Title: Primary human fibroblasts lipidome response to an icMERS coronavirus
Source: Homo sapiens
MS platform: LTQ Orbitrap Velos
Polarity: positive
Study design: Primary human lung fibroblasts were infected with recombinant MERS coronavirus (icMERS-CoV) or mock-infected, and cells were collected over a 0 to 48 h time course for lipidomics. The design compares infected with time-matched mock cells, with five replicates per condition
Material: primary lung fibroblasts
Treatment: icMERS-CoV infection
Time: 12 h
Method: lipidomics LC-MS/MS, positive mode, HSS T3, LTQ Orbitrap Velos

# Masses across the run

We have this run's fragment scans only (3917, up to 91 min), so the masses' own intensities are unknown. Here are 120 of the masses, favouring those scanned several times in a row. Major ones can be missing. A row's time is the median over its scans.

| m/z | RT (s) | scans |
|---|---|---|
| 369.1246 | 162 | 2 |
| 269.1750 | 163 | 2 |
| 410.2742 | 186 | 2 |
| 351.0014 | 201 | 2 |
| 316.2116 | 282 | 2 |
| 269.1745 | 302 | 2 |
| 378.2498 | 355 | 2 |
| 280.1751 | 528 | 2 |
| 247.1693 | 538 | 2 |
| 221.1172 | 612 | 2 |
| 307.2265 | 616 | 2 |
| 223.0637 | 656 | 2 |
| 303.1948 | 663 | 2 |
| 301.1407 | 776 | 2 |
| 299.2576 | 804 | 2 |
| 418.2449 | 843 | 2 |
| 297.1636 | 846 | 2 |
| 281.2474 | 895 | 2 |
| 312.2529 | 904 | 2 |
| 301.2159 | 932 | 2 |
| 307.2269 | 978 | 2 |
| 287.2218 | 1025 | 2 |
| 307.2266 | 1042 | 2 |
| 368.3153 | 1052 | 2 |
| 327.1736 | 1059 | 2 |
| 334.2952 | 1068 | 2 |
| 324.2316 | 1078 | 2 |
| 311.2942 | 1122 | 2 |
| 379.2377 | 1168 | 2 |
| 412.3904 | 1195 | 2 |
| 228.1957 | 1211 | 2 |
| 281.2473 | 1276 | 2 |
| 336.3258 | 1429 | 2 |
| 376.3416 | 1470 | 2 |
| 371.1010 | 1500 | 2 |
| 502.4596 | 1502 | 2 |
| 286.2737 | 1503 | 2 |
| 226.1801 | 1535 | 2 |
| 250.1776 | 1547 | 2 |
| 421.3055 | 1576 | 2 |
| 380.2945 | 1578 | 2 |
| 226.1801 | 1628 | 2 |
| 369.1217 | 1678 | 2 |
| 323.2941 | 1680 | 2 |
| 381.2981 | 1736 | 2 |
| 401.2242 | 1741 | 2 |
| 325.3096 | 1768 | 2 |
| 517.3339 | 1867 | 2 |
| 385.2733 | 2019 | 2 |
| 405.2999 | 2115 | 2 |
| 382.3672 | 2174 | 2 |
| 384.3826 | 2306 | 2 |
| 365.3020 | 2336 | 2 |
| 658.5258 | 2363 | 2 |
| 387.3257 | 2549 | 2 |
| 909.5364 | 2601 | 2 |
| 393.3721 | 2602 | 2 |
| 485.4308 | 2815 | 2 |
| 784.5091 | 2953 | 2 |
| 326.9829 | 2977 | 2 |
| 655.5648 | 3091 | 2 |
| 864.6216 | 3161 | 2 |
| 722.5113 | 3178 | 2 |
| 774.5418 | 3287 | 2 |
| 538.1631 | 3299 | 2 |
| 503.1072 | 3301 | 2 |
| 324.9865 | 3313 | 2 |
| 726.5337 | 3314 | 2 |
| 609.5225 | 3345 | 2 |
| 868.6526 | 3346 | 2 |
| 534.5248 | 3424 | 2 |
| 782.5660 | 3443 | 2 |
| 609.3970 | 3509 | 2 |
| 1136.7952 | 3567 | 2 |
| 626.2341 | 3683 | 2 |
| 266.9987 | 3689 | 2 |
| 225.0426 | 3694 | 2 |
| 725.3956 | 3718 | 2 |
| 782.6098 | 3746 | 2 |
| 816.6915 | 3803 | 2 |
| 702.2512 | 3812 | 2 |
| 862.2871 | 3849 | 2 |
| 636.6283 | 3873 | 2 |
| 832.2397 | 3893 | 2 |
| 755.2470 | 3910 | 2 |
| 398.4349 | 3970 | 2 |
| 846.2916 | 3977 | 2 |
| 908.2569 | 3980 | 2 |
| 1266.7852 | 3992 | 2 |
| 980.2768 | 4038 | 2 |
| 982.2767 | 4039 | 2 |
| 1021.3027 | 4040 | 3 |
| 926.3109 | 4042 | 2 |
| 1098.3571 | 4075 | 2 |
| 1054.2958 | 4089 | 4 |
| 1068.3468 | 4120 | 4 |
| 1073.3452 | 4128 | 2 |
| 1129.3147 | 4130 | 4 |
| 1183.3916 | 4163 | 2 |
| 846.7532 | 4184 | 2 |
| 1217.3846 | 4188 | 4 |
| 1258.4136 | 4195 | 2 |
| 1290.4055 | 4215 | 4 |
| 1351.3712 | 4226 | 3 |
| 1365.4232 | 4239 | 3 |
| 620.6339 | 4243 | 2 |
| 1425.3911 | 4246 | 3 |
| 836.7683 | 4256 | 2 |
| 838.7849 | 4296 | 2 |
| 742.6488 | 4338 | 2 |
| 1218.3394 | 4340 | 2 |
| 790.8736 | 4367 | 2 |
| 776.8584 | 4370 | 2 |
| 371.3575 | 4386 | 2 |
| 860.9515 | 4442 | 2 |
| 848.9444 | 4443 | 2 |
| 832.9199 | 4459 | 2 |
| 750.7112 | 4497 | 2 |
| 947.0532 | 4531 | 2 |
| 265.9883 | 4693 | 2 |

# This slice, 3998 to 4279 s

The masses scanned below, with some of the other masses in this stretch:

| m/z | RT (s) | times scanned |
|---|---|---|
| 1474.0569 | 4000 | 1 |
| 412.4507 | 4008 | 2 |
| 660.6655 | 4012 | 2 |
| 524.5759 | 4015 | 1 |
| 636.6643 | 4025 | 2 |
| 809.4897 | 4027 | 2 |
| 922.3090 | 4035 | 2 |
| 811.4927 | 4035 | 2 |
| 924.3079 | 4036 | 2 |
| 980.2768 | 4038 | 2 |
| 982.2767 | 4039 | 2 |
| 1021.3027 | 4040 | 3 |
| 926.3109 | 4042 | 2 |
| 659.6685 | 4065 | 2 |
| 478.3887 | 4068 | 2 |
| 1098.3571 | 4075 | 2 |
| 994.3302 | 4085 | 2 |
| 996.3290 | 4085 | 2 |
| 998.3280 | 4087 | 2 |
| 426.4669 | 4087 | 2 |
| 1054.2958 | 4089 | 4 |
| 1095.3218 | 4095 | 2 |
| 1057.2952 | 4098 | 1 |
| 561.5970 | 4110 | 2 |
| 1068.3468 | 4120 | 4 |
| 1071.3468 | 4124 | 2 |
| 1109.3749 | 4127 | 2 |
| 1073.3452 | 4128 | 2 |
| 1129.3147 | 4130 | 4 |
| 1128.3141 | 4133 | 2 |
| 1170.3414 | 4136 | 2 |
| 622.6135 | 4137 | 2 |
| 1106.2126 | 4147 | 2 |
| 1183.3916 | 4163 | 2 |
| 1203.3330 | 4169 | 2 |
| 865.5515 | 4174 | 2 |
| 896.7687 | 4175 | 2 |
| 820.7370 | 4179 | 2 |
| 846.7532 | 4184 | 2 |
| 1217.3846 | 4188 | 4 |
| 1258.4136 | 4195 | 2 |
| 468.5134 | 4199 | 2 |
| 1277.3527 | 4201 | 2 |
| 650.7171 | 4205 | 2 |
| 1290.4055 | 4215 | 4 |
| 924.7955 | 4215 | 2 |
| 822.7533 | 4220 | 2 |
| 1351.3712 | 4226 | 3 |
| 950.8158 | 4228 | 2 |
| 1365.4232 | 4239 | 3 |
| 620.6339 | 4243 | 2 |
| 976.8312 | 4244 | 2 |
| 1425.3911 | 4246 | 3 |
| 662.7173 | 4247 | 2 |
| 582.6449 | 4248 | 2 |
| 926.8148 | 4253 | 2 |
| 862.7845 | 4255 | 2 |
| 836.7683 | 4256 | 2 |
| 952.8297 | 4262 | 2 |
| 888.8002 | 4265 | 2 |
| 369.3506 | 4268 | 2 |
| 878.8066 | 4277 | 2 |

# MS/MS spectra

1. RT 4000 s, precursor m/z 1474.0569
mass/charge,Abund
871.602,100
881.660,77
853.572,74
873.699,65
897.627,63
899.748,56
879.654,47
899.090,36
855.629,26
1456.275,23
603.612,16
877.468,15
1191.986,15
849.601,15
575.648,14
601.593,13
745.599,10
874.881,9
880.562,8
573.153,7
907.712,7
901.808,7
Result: Best ion formula, uncertain: C81H152NO17P2+. What was isolated is the M+1 isotope of that ion.

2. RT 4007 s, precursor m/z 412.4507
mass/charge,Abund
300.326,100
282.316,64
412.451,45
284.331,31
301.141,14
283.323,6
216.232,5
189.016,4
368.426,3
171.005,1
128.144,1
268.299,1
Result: Likely formula C27H58NO ([M]+, ion C27H58NO+).
Annotated peaks: 216.232 = C13H30NO+; 282.316 = C19H40N+; 284.331 = C19H42N+; 300.326 = C19H42NO+; 412.451 = precursor

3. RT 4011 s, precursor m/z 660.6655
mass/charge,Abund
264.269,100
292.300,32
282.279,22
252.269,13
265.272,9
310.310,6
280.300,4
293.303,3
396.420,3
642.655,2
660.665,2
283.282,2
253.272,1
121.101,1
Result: Lipid: Cer 44:1;O2 (C44H87NO3, [M+H-H2O]+).
Annotated peaks: 252.269 = C17H34N+; 264.269 = C18H34N+; 282.279 = C18H36NO+; 292.300 = C20H38N+; 310.310 = C20H40NO+; 660.665 = precursor

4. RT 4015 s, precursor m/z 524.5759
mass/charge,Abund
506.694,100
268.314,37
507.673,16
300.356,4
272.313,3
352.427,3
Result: Reads as inorganic or metal-containing ion.

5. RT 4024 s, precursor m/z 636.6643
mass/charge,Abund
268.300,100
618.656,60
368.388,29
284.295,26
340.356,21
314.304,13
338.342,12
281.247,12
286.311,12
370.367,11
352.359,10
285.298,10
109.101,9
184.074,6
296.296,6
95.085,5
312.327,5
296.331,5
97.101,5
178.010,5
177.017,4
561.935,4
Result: Likely formula C42H85NO2 ([M+H]+, ion C42H86NO2+).
Annotated peaks: 95.085 = C7H11+; 97.101 = C7H13+; 109.101 = C8H13+; 268.300 = C18H38N+; 281.247 = C18H33O2+; 284.295 = C18H38NO+; 286.311 = C18H40NO+; 296.331 = C20H42N+; 312.327 = C20H42NO+; 314.304 = C19H40NO2+; 338.342 = C22H44NO+; 340.356 = C22H46NO+; 368.388 = C24H50NO+; 370.367 = C23H48NO2+; 618.656 = C42H84NO+ (H2O lost)
Candidates for C42H85NO2 [M+H]+, with the chance of each: N-[(2S,3R)-3-hydroxyoctadecan-2-yl]tetracosanamide, CCCCCCCCCCCCCCCCCCCCCCCC(=O)NC(C)C(O)CCCCCCCCCCCCCCC 0.12; CCCCCCCCCCCCCCCCCCCCCCCC(=O)NCCC(O)CCCCCCCCCCCCCCC (in silico) 0.05; N-(1-hydroxyoctadecan-2-yl)tetracosanamide, CCCCCCCCCCCCCCCCCCCCCCCC(=O)NC(CO)CCCCCCCCCCCCCCCC 0.03; none of these 0.80

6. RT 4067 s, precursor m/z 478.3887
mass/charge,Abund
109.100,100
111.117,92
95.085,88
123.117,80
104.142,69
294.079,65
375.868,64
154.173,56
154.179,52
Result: Composition C29H52NO4+; not identified further.
Annotated peaks: 95.085 = C7H11+; 109.100 = C8H13+; 111.117 = C8H15+; 123.117 = C9H15+

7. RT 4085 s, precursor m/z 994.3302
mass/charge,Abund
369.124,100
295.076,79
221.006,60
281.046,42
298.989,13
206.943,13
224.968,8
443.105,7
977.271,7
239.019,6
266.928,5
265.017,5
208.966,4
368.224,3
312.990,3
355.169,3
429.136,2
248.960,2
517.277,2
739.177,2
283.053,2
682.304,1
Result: Reads as siloxane background ion. A better scan would help confirm this.

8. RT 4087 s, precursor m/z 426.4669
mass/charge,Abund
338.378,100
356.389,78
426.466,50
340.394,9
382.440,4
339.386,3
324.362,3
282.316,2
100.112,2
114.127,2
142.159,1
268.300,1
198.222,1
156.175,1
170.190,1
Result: Composition C28H60NO+; not identified further. Class: Organonitrogen compounds.
Annotated peaks: 338.378 = C23H48N+ (C5H12O lost); 340.394 = C23H50N+ (C5H10O lost); 356.389 = C23H50NO+ (C5H10 lost); 426.466 = precursor

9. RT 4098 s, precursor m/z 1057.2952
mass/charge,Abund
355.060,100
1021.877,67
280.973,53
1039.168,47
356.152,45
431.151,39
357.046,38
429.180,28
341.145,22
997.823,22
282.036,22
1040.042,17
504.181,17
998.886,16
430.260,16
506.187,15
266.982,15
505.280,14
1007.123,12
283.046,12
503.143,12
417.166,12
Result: Reads as siloxane background ion. A better scan would help confirm this.

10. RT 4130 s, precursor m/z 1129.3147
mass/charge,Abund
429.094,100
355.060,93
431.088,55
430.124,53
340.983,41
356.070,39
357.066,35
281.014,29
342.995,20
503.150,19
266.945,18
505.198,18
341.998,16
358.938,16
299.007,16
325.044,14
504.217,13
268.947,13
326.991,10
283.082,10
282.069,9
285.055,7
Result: Reads as siloxane background ion. A better scan would help confirm this.

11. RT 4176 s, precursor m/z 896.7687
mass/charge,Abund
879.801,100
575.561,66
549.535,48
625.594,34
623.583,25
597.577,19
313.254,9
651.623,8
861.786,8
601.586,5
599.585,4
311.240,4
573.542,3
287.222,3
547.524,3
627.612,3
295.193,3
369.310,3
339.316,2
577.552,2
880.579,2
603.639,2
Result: Best ion formula, uncertain: C57H102NO6+.

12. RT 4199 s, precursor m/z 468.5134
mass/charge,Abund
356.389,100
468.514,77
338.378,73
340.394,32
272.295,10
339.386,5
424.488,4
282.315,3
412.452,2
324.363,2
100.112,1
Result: Likely formula C31H66NO ([M]+, ion C31H66NO+).
Annotated peaks: 272.295 = C17H38NO+; 338.378 = C23H48N+; 340.394 = C23H50N+; 356.389 = C23H50NO+; 424.488 = C29H62N+ (C2H4O lost); 468.514 = precursor

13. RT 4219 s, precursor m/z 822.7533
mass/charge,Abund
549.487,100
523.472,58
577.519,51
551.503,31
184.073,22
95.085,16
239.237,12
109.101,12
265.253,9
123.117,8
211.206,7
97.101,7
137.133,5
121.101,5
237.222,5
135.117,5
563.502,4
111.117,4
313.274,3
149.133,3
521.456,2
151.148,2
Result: triacylglycerol; TG 48:1; C51H96O6; [M+NH4]+.
Annotated peaks: 95.085 = C7H11+; 97.101 = C7H13+; 109.101 = C8H13+; 121.101 = C9H13+; 123.117 = C9H15+; 135.117 = C10H15+; 137.133 = C10H17+; 211.206 = C14H27O+; 237.222 = C16H29O+; 239.237 = C16H31O+; 265.253 = C18H33O+; 523.472 = C33H63O4+; 549.487 = C35H65O4+; 551.503 = C35H67O4+; 563.502 = C36H67O4+; 577.519 = C37H69O4+

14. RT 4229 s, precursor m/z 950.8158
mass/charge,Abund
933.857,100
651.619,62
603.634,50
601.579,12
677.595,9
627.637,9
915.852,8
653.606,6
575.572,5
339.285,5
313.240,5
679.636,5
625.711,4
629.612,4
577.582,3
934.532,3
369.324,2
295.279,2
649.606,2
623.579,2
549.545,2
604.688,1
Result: Best ion formula, uncertain: C61H108NO6+.

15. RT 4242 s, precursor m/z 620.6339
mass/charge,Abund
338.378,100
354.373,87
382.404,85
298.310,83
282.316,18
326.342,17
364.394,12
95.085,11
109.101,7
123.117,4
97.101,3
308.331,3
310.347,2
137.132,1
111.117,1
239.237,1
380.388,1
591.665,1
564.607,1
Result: Composition C41H82NO2+; not identified further.
Annotated peaks: 95.085 = C7H11+; 109.101 = C8H13+; 282.316 = C19H40N+; 298.310 = C19H40NO+; 326.342 = C21H44NO+; 338.378 = C23H48N+; 354.373 = C23H48NO+; 364.394 = C25H50N+; 382.404 = C25H52NO+

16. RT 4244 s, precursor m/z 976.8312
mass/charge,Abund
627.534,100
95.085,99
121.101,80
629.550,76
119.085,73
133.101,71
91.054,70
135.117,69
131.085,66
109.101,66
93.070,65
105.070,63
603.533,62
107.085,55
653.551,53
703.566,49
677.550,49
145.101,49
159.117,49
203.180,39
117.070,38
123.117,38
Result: Composition C63H110NO6+; not identified further. Class: Glycerolipids.
Annotated peaks: 91.054 = C7H7+; 93.070 = C7H9+; 95.085 = C7H11+; 105.070 = C8H9+; 107.085 = C8H11+; 109.101 = C8H13+; 117.070 = C9H9+; 119.085 = C9H11+; 121.101 = C9H13+; 123.117 = C9H15+; 131.085 = C10H11+; 133.101 = C10H13+; 135.117 = C10H15+; 145.101 = C11H13+; 159.117 = C12H15+; 203.180 = C15H23+; 603.533 = C39H71O4+; 627.534 = C41H71O4+; 629.550 = C41H73O4+; 653.551 = C43H73O4+; 677.550 = C45H73O4+; 703.566 = C47H75O4+

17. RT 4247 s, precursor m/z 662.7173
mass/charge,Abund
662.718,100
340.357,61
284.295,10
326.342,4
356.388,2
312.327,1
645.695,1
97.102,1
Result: Best ion formula, uncertain: C45H92NO+.
Annotated peaks: 284.295 = C18H38NO+; 326.342 = C21H44NO+; 340.357 = C22H46NO+; 662.718 = precursor
Candidates for C45H91NO [M+H]+, with the chance of each: CCCCCCCCCCCCCCCCCCCCCCCNC(=O)CCCCCCCCCCCCCCCCCCCCC (in silico) 0.17; none of these 0.83

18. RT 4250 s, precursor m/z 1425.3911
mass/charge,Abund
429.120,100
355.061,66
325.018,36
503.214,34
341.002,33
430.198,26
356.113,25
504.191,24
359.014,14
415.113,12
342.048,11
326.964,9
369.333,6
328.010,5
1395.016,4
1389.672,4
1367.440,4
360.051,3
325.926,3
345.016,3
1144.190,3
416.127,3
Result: Reads as siloxane background ion. A better scan would help confirm this.

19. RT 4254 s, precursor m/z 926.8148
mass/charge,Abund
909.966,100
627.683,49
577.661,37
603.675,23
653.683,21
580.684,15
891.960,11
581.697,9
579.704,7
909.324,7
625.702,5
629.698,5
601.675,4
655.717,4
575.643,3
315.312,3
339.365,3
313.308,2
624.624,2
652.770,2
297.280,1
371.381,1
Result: Composition C59H108NO6+; not identified further. A better scan would help confirm this.

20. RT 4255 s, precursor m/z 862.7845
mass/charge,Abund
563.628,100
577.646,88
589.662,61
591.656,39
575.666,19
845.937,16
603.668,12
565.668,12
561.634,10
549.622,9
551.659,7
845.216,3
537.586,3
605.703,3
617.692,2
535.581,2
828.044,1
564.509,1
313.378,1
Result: Best ion formula, uncertain: C54H104NO6+. A better scan would help confirm this.

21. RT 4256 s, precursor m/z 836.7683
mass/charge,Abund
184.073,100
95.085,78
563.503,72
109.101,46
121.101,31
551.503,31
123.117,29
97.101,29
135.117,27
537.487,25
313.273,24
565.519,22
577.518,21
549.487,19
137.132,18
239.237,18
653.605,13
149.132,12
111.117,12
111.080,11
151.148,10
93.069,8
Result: Level 3: TG 49:1 | C52H98O6 | [M+NH4]+. Sum composition; the individual chains are not resolved.
Annotated peaks: 93.069 = C7H9+; 95.085 = C7H11+; 97.101 = C7H13+; 109.101 = C8H13+; 111.080 = C7H11O+; 111.117 = C8H15+; 121.101 = C9H13+; 123.117 = C9H15+; 135.117 = C10H15+; 137.132 = C10H17+; 149.132 = C11H17+; 151.148 = C11H19+; 239.237 = C16H31O+; 313.273 = C19H37O3+; 537.487 = C34H65O4+; 549.487 = C35H65O4+; 551.503 = C35H67O4+; 563.503 = C36H67O4+; 565.519 = C36H69O4+; 577.518 = C37H69O4+; 653.605 = C41H81O5+

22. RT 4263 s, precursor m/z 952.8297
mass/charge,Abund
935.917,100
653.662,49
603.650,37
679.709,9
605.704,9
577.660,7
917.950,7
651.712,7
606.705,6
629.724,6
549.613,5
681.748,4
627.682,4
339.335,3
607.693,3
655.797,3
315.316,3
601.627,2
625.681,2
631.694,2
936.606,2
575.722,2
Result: Best ion formula, uncertain: C61H110NO6+. Some main peaks are unassigned, so the spectrum may be mixed.

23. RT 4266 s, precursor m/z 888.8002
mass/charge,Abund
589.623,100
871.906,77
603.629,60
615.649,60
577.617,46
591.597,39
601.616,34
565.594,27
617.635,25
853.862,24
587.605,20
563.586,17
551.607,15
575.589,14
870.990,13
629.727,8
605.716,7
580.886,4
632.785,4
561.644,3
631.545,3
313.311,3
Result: Best ion formula, uncertain: C56H106NO6+.

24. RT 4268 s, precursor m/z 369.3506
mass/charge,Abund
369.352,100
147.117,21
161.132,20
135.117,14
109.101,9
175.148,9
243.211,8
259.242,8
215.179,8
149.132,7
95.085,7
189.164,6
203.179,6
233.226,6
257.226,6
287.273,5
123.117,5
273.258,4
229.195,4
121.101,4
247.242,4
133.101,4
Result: Composition C27H45+; not identified further.
Annotated peaks: 95.085 = C7H11+; 109.101 = C8H13+; 121.101 = C9H13+; 123.117 = C9H15+; 133.101 = C10H13+; 135.117 = C10H15+; 147.117 = C11H15+; 149.132 = C11H17+; 161.132 = C12H17+; 175.148 = C13H19+; 189.164 = C14H21+; 203.179 = C15H23+; 215.179 = C16H23+; 229.195 = C17H25+; 233.226 = C17H29+; 243.211 = C18H27+; 247.242 = C18H31+; 257.226 = C19H29+; 259.242 = C19H31+; 273.258 = C20H33+ (C7H12 lost); 287.273 = C21H35+ (C6H10 lost); 369.352 = precursor

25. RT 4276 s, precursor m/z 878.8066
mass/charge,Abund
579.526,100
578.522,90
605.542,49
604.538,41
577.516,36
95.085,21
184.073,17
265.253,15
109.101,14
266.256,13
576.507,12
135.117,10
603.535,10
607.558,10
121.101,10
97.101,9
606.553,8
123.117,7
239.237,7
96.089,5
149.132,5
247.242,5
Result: Best ion formula, uncertain: C55H106NO6+. What was isolated is the M+2 isotope of that ion.

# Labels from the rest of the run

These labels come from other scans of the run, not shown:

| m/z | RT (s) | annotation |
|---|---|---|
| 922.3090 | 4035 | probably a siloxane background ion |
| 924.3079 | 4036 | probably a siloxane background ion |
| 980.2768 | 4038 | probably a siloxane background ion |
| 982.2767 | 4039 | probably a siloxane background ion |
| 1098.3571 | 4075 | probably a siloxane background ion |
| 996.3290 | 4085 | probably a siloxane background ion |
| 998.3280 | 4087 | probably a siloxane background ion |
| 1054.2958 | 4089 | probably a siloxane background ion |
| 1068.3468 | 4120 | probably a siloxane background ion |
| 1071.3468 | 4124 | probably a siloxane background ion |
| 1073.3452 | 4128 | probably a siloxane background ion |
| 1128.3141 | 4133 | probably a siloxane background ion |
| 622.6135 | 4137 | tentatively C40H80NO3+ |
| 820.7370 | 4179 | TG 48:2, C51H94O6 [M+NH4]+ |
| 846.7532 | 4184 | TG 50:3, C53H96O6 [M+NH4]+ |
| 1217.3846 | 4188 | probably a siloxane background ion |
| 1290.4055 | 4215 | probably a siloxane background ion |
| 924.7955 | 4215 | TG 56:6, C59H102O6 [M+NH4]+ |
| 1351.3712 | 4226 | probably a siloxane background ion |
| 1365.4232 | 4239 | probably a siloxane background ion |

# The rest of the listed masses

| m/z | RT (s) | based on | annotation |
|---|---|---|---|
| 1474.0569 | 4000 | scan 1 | perhaps an isotope peak of C81H152NO17P2+ |
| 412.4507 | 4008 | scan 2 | probably C27H58NO [M]+ |
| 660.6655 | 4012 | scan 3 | Cer 44:1;O2, C44H87NO3 [M+H-H2O]+ |
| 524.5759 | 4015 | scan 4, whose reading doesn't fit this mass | unknown |
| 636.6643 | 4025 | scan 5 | probably C42H85NO2 [M+H]+ |
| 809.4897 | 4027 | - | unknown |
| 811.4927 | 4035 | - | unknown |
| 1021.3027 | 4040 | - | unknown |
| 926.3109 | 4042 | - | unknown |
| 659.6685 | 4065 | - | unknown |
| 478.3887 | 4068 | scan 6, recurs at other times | C29H52NO4+ (perhaps background, or a peak's tail) |
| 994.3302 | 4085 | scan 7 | probably a siloxane background ion |
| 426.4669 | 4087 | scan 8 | C28H60NO+ |
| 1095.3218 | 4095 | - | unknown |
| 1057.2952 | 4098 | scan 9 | probably a siloxane background ion |
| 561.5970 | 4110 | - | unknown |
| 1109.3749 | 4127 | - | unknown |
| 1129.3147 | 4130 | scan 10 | probably a siloxane background ion |
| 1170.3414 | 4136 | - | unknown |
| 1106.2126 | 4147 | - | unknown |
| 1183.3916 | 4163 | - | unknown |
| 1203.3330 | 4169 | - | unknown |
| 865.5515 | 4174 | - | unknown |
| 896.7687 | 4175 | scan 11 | tentatively C57H102NO6+ |
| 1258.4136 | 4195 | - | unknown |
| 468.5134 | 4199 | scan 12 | probably C31H66NO [M]+ |
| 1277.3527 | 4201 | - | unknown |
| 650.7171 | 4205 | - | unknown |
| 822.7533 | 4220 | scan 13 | TG 48:1, C51H96O6 [M+NH4]+ |
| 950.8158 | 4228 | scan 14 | tentatively C61H108NO6+ |
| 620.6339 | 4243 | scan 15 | C41H82NO2+ |
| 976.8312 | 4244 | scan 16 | C63H110NO6+ |
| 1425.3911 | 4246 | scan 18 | probably a siloxane background ion |
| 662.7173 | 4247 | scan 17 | tentatively C45H92NO+ |
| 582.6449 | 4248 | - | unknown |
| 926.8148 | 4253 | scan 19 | probably C59H108NO6+ |
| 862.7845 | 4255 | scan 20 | tentatively C54H104NO6+ |
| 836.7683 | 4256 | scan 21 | TG 49:1, C52H98O6 [M+NH4]+ |
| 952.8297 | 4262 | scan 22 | tentatively C61H110NO6+ (the spectrum may be mixed) |
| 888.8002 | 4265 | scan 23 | tentatively C56H106NO6+ |
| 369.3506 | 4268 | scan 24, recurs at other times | C27H45+ (perhaps background, or a peak's tail) |
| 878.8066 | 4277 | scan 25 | perhaps an isotope peak of C55H106NO6+ |